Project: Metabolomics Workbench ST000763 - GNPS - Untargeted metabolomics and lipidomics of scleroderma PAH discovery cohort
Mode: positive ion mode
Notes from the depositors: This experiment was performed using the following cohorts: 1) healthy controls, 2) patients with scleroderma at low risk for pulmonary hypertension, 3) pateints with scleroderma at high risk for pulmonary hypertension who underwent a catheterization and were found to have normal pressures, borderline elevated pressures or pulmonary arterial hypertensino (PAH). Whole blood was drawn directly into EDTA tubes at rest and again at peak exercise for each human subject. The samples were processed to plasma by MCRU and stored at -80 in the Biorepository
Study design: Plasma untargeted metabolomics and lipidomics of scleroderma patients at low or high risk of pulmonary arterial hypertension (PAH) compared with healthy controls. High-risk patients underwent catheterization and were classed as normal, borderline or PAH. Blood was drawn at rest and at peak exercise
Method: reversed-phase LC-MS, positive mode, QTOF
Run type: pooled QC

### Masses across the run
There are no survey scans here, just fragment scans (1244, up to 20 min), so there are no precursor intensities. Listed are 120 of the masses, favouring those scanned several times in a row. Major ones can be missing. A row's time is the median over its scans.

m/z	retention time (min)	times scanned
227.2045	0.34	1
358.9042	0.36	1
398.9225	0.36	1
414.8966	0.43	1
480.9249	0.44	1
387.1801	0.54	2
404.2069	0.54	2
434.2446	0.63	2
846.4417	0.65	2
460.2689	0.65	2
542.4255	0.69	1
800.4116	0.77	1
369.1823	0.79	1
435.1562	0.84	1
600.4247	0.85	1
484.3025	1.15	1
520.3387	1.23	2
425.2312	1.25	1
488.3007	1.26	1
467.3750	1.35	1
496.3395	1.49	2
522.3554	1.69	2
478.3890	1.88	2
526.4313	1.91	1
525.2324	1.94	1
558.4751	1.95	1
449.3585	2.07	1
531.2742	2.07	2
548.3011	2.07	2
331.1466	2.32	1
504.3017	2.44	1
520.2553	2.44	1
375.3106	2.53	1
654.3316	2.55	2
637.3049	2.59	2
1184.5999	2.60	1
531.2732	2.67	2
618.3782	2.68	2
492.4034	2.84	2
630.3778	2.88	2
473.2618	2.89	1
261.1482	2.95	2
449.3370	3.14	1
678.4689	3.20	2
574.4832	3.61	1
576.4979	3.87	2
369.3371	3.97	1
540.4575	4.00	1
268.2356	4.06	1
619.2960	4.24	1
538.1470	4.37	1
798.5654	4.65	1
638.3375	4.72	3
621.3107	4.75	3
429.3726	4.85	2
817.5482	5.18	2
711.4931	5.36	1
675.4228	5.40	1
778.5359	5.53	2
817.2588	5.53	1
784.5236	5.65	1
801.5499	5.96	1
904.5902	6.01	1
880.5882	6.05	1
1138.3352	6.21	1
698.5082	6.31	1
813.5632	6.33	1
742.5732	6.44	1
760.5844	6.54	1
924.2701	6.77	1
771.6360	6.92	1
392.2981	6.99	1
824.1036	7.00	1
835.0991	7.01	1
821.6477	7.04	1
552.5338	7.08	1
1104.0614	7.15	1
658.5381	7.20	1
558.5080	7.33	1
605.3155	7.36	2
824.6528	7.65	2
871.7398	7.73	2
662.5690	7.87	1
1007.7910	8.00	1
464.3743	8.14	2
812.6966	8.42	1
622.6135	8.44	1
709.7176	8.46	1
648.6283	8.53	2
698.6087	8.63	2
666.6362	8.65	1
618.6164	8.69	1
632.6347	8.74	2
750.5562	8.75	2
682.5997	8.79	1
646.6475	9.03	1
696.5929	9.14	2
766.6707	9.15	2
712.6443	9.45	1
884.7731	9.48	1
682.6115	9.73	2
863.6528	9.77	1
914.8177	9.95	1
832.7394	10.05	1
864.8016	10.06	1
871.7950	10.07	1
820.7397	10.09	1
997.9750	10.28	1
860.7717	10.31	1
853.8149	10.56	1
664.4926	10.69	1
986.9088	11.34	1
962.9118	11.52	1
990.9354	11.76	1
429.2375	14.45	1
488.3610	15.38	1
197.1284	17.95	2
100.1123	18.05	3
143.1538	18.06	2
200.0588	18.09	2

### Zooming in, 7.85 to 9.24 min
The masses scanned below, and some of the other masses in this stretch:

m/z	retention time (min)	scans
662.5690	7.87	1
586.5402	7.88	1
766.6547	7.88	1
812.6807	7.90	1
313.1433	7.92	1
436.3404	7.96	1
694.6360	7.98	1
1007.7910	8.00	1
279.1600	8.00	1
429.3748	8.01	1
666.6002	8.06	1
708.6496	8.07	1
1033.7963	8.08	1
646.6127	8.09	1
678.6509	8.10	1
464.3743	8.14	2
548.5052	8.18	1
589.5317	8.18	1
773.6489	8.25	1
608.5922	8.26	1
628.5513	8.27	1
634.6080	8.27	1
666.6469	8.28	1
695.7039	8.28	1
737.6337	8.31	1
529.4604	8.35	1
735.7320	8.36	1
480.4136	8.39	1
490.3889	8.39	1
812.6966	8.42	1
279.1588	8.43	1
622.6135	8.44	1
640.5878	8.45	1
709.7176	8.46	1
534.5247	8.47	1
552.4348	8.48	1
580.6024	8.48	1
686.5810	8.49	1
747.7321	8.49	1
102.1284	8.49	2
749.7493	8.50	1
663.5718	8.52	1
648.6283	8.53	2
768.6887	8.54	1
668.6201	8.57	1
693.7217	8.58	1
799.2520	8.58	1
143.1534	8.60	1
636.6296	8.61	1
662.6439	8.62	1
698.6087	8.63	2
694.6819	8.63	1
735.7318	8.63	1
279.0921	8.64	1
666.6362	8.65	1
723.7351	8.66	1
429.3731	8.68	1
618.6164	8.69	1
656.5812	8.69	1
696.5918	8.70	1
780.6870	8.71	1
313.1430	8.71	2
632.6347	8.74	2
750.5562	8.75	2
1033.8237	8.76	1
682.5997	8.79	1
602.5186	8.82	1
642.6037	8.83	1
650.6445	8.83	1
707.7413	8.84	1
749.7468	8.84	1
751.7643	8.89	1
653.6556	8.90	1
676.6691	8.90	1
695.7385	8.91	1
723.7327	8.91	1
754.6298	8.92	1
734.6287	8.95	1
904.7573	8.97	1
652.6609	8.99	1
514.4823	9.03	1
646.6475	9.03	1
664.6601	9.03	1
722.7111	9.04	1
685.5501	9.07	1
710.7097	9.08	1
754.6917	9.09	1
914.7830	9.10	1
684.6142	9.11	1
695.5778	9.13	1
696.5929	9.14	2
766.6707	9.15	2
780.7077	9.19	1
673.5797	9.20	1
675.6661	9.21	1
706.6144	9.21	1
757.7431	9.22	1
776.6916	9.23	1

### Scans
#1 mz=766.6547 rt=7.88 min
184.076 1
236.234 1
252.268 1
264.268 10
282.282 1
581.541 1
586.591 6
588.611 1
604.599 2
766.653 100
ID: Ion C46H88NO7+, likely [M+H-H2O]+ of C46H89NO8; structure open.
Peak assignments: 184.076 C12H10NO+; 252.268 C17H34N+; 264.268 C18H34N+; 586.591 C40H76NO+; 588.611 C40H78NO+; 604.599 C44H76+•; 766.653 C46H88NO7+ (precursor)

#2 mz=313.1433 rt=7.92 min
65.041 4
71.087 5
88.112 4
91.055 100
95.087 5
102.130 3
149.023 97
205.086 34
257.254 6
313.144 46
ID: Likely Benzyl butyl phthalate, CCCCOC(=O)c1ccccc1C(=O)OCc1ccccc1 or a close isomer (C19H20O4, [M+H]+). Likely class: Benzene and substituted derivatives.
Structure candidates for C19H20O4 [M+H]+, most likely first: 0.44 Benzyl butyl phthalate, CCCCOC(=O)c1ccccc1C(=O)OCc1ccccc1; 0.56 something else
Peak assignments: 71.087 C5H11+; 91.055 C7H7+; 95.087 C7H11+; 149.023 C8H5O3+; 205.086 C12H13O3+; 313.144 C19H21O4+ (precursor)

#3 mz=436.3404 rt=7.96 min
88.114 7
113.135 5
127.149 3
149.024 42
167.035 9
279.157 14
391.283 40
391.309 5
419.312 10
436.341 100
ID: Ion C26H46NO4+, likely [M+NH4]+ of C26H42O4; structure open. Likely class: Benzene and substituted derivatives. This scan alone may not settle the call.
Peak assignments: 127.149 C9H19+; 149.024 C8H5O3+; 167.035 C8H7O4+; 391.283 C24H39O4+ loss of C2H7N; 391.309 C24H41NO3+•; 436.341 C26H46NO4+ (precursor)

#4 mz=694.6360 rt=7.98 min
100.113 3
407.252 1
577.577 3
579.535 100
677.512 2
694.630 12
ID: Tentative composition C43H84NO5+.
Peak assignments: 579.535 C37H71O4+; 694.630 C43H84NO5+ (precursor)

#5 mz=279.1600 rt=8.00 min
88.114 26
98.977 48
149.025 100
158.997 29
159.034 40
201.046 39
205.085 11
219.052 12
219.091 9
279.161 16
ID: Probably not a sample metabolite as such: calcium adduct ion, CaC10H27N2O4+.

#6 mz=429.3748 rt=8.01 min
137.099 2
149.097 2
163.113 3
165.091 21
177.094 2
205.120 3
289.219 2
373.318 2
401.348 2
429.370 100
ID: Formula candidates: C29H49O2+ 0.35. Small ions: 163.113 C11H15O+, 149.097 C10H13O+.

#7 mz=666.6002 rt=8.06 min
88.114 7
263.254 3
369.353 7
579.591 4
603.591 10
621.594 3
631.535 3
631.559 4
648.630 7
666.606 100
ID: Tentative composition C41H80NO5+. This scan alone may not settle the call.

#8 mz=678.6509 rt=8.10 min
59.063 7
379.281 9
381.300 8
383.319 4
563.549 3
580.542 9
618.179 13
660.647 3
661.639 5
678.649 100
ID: Likely inorganic or metal-containing ion. This scan alone may not settle the call.

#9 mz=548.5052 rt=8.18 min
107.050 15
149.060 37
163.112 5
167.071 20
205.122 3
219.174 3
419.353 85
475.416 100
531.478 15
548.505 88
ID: Likely Irganox 1076, CCCCCCCCCCCCCCCCCCOC(=O)CCc1cc(C(C)(C)C)c(O)c(C(C)(C)C)c1 or a close isomer (C35H62O3, [M+NH4]+). Likely class: Fatty Acyls.
Structure candidates for C35H62O3 [M+NH4]+, most likely first: 0.39 Irganox 1076, CCCCCCCCCCCCCCCCCCOC(=O)CCc1cc(C(C)(C)C)c(O)c(C(C)(C)C)c1; 0.03 octadecyl 3-(2,3-ditert-butyl-4-hydroxyphenyl)propanoate, CCCCCCCCCCCCCCCCCCOC(=O)CCc1ccc(O)c(C(C)(C)C)c1C(C)(C)C; 0.58 something else
Peak assignments: 107.050 C7H7O+; 149.060 C9H9O2+; 163.112 C11H15O+; 167.071 C9H11O3+; 419.353 C27H47O3+; 475.416 C31H55O3+ loss of C4H11N; 531.478 C35H63O3+ loss of NH3; 548.505 C35H66NO3+ (precursor)

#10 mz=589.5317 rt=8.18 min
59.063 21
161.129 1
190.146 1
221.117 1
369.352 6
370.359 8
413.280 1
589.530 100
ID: Ion formula C37H69N2O3+; adduct and structure open. This ion alone may not settle the call.

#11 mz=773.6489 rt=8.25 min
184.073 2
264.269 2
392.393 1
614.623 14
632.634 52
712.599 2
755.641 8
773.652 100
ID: Tentatively the lipid PE-Cer 42:1;O2 (C44H89N2O6P, [M+H]+).
Peak assignments: 184.073 C5H15NO4P+; 264.269 C18H34N+; 614.623 C42H80NO+; 632.634 C42H82NO2+; 712.599 C42H83NO5P+ loss of C2H7NO; 755.641 C44H88N2O5P+ loss of H2O; 773.652 C44H90N2O6P+ (precursor)

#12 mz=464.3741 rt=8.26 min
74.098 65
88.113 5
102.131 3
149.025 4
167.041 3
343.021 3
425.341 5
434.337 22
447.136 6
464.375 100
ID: Tentative composition C28H50NO4+. This scan alone may not settle the call.

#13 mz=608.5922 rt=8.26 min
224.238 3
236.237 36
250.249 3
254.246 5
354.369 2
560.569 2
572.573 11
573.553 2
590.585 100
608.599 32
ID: Tentatively the lipid Cer 39:1;O2 (C39H77NO3, [M+H]+).
Peak assignments: 236.237 C16H30N+; 590.585 C39H76NO2+ loss of H2O; 608.599 C39H78NO3+ (precursor)

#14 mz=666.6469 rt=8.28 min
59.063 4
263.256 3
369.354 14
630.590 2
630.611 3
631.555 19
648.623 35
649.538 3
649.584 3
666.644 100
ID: Likely inorganic or metal-containing ion. This scan alone may not settle the call.

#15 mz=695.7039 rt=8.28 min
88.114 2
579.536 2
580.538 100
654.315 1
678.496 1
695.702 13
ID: Likely inorganic or metal-containing ion.

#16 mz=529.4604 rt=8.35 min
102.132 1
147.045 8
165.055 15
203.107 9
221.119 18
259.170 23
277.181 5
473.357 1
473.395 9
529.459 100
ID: [M+H]+ of C35H60O3; a weak lead is CCCCCCCCCCCCCCCCCCOC(=O)C=Cc1cc(C(C)(C)C)c(O)c(C(C)(C)C)c1 or something close to it.
Peak assignments: 147.045 C9H7O2+; 165.055 C9H9O3+; 203.107 C13H15O2+; 221.119 C13H17O3+; 259.170 C17H23O2+; 277.181 C17H25O3+; 529.459 C35H61O3+ (precursor)

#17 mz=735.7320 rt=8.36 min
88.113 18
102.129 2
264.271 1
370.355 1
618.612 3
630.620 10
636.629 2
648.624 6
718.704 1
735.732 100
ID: Small ions: 102.129 C6H16N+, 88.113 C5H14N+.

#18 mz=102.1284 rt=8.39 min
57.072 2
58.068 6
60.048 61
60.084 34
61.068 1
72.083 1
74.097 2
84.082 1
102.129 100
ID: Tentative composition C6H16N+.

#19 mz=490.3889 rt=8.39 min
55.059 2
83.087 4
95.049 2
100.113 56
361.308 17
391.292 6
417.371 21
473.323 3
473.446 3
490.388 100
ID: Tentative composition C30H52NO4+.
Peak assignments: 83.087 C6H11+; 100.113 C6H14N+; 361.308 C24H41O2+; 417.371 C28H49O2+ loss of C2H3NO2; 490.388 C30H52NO4+ (precursor)

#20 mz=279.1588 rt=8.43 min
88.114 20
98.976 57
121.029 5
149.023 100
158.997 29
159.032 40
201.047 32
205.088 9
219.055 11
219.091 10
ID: Probably not a sample metabolite as such: calcium adduct ion, CaC10H27N2O4+.

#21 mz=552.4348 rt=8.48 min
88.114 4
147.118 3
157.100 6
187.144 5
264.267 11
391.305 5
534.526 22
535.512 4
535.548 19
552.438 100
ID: Small ions: 147.118 C11H15+.

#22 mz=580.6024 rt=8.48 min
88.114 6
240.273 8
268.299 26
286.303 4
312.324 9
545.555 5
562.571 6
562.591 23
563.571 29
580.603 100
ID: Ion formula C38H78NO2+; adduct and structure open. This scan alone may not settle the call.

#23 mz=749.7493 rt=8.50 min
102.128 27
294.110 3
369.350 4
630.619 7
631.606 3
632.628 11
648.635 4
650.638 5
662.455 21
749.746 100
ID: Small ions: 102.128 C6H16N+.

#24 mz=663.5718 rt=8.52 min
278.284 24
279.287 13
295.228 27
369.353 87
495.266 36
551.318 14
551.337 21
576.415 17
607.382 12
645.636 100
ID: Tentative composition C45H75O3+. This scan alone may not settle the call.

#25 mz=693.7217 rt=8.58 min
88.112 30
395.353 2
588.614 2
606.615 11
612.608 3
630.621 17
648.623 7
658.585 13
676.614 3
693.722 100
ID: Likely inorganic or metal-containing ion. This scan alone may not settle the call.

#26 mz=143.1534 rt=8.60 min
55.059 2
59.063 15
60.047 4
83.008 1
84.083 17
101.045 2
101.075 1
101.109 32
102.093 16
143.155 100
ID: Tentative composition C8H19N2+. This scan alone may not settle the call.

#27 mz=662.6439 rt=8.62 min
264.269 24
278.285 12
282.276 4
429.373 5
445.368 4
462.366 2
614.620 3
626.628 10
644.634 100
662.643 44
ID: Tentatively the lipid Cer 43:2;O2 (C43H83NO3, [M+H]+).
Peak assignments: 264.269 C18H34N+; 278.285 C19H36N+; 626.628 C43H80NO+ loss of 2 H2O; 644.634 C43H82NO2+ loss of H2O; 662.643 C43H84NO3+ (precursor)

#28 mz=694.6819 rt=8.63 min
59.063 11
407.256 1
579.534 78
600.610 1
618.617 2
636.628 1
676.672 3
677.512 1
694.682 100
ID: Likely inorganic or metal-containing ion.

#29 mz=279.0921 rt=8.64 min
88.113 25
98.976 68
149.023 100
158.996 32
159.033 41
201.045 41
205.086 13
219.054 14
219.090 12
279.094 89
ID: Likely metal adduct ion.

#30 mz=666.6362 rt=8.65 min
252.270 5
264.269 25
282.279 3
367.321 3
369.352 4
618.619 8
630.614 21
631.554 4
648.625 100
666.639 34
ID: Tentative composition C42H84NO4+. This scan alone may not settle the call.

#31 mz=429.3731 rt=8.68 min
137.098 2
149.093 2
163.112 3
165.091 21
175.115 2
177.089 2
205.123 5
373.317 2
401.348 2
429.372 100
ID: Ion formula C29H49O2+; adduct and structure open. This scan alone may not settle the call.
Peak assignments: 163.112 C11H15O+; 165.091 C10H13O2+; 205.123 C13H17O2+; 429.372 C29H49O2+ (precursor)

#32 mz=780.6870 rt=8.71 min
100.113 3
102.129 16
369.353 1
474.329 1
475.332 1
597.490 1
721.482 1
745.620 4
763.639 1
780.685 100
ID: Small ions: 102.129 C6H16N+, 100.113 C6H14N+.

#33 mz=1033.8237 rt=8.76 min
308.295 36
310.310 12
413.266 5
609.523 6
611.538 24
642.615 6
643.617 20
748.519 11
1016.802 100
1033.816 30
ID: Tentative composition C61H114N2O8P+.
Structure candidates for C61H110NO8P [M+NH4]+, most likely first: 0.14 CCC=CCC=CCC=CCC=CCC=CCCCCCCCCCCCCCCCCCCCCCC(=O)OCC(O)COP(=O)(O)OCCNC(=O)CCCCCCCCCC=CCCCCCC; 0.12 CCCCC=CCCCCCCCCCCCCOCC(COP(=O)(O)OCCNC(=O)CCCCCCCCCC=CCCCCCC)OC(=O)CCCC=CCC=CCC=CCC=CCCCCC; 0.74 something else
Peak assignments: 308.295 C20H38NO+; 310.310 C20H40NO+; 748.519 C42H73N2O7P+•; 1016.802 C61H111NO8P+ loss of NH3

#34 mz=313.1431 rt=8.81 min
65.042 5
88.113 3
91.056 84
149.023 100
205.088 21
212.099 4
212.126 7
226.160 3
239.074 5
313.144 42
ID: Ion formula C19H21O4+; adduct and structure open. This scan alone may not settle the call.

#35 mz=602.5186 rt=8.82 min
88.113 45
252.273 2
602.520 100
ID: Tentative composition C38H68NO4+. This scan alone may not settle the call.
Peak assignments: 88.113 C5H14N+; 602.520 C38H68NO4+ (precursor)

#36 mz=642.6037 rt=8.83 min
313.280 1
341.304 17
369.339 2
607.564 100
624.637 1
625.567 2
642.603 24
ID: Tentative composition C39H80NO5+.
Peak assignments: 341.304 C21H41O3+; 607.564 C39H75O4+ loss of H2O + NH3; 642.603 C39H80NO5+ (precursor)

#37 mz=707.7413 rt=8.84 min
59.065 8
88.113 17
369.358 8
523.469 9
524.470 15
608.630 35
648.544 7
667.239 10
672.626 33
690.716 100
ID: Neutral losses: NH3 to 690.716. Small ions: 88.113 C5H14N+.

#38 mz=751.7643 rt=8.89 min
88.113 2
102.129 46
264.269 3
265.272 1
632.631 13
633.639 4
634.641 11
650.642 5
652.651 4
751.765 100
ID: Formula candidates: C48H99N2O3+ 0.32. Small ions: 102.129 C6H16N+.

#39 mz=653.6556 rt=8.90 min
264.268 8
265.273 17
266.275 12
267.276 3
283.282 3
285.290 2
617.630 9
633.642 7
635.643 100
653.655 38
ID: Formula candidates: C41H85N2O3+ 0.90. If right, neutral C41H84N2O3, [M+H]+. Assuming C41H85N2O3+: fragments: 635.643 C41H83N2O2+, 264.268 C18H34N+.

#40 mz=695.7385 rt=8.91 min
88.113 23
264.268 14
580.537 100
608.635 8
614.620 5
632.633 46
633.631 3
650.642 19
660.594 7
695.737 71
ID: Likely inorganic or metal-containing ion.

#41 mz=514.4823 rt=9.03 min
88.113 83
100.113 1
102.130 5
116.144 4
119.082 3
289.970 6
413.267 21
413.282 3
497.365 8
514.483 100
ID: Formula candidates: C31H64NO4+ 0.57. Small ions: 88.113 C5H14N+.

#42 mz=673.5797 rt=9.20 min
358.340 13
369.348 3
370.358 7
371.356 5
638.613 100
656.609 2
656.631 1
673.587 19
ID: Tentative composition C47H75O2+. What was isolated is the M+2 isotope of that ion.

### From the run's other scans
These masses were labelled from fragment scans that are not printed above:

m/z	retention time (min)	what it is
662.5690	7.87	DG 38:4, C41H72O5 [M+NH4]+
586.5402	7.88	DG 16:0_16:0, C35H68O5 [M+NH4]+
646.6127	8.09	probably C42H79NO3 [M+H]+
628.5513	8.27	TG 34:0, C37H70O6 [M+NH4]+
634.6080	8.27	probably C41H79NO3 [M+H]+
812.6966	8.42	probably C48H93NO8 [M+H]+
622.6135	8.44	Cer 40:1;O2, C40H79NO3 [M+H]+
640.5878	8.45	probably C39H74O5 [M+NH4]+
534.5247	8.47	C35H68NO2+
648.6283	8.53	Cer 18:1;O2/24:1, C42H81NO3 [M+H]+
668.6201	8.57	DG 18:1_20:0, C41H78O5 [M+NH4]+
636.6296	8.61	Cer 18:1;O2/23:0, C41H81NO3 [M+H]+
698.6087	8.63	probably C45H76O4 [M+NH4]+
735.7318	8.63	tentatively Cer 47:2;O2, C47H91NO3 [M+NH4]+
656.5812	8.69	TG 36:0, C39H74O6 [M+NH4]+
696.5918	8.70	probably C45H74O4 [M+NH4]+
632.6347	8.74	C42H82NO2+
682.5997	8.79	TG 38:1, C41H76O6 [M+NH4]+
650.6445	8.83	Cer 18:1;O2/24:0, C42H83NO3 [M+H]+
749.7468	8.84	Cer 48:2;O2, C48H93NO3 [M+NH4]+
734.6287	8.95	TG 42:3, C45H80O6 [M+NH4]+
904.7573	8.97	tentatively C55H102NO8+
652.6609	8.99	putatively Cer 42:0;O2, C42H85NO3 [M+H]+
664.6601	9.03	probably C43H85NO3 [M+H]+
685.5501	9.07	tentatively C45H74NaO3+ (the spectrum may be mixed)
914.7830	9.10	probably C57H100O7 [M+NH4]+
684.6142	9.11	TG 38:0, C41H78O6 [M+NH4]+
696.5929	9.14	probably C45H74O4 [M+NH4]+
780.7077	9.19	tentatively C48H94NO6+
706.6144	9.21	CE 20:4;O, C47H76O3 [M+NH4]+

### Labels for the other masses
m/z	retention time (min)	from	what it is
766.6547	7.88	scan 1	probably C46H89NO8 [M+H-H2O]+
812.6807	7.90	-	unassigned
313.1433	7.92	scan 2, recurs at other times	likely Benzyl butyl phthalate or an isomer, C19H20O4 [M+H]+, usually a lab contaminant (perhaps background, or a peak's tail)
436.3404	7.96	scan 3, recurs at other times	probably C26H42O4 [M+NH4]+ (perhaps background, or a peak's tail)
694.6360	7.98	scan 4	tentatively C43H84NO5+
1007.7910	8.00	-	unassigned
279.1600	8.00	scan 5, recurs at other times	probably a calcium adduct ion (perhaps background, or a peak's tail)
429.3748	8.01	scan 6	unassigned
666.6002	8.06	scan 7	tentatively C41H80NO5+
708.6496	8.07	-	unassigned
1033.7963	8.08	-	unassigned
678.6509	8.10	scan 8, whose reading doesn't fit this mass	unassigned
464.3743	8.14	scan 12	tentatively C28H50NO4+
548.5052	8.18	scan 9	likely Irganox 1076 or an isomer, C35H62O3 [M+NH4]+, usually a lab contaminant
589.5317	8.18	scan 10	probably C37H69N2O3+
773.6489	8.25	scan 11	tentatively PE-Cer 42:1;O2, C44H89N2O6P [M+H]+
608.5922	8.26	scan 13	tentatively Cer 39:1;O2, C39H77NO3 [M+H]+
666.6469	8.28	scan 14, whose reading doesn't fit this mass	unassigned
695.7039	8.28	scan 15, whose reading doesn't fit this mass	unassigned
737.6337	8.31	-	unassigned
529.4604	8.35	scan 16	tentatively CCCCCCCCCCCCCCCCCCOC(=O)C=Cc1cc(C(C)(C)C)c(O)c(C(C)(C)C)c1 or an isomer, C35H60O3 [M+H]+, usually a lab contaminant
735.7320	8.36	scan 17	unassigned
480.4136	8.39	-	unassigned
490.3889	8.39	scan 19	tentatively C30H52NO4+
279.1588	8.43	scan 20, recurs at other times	probably a calcium adduct ion (perhaps background, or a peak's tail)
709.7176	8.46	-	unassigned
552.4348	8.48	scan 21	unassigned
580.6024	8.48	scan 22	probably C38H78NO2+
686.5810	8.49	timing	probably [M+K]+ of the molecule that gives 648.6283 (Cer 18:1;O2/24:1)
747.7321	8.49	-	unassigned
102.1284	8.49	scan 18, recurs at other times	tentatively C6H16N+ (perhaps background, or a peak's tail)
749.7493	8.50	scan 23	unassigned
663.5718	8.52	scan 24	tentatively C45H75O3+
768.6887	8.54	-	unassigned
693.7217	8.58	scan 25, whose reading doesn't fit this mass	unassigned
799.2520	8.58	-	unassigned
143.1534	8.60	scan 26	tentatively C8H19N2+
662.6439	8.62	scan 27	tentatively Cer 43:2;O2, C43H83NO3 [M+H]+
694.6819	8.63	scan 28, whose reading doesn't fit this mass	unassigned
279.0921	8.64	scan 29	probably a metal adduct ion
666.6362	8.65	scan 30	tentatively C42H84NO4+
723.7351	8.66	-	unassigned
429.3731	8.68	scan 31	probably C29H49O2+
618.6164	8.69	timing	probably [M+H-H2O]+ of the molecule that gives 636.6296 (Cer 18:1;O2/23:0)
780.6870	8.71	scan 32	unassigned
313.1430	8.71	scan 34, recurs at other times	probably C19H21O4+ (perhaps background, or a peak's tail)
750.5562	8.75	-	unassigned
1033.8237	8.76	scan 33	tentatively C61H114N2O8P+
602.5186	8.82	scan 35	tentatively C38H68NO4+
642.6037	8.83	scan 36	tentatively C39H80NO5+
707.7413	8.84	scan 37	unassigned
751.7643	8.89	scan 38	unassigned
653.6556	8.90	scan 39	unassigned
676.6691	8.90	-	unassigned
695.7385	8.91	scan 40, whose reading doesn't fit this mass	unassigned
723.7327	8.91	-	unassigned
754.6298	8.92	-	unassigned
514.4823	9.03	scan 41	unassigned
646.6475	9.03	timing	probably [M+H-H2O]+ of the molecule that gives 664.6601 (C43H85NO3)
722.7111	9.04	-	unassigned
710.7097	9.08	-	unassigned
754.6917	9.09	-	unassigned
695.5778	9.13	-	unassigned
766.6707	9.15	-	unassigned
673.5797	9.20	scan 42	perhaps an isotope peak of C47H75O2+
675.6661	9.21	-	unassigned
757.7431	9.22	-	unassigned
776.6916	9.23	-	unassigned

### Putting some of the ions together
- At 8.53 min, 2 masses probably come from one molecule, Cer 18:1;O2/24:1 (C42H81NO3): 648.6283 [M+H]+ and 686.5810 [M+K]+.
- At 8.61 min, 2 masses probably come from one molecule, Cer 18:1;O2/23:0 (C41H81NO3): 636.6296 [M+H]+ and 618.6164 [M+H-H2O]+.
- At 9.03 min, 2 masses probably come from one molecule, C43H85NO3: 664.6601 [M+H]+ and 646.6475 [M+H-H2O]+.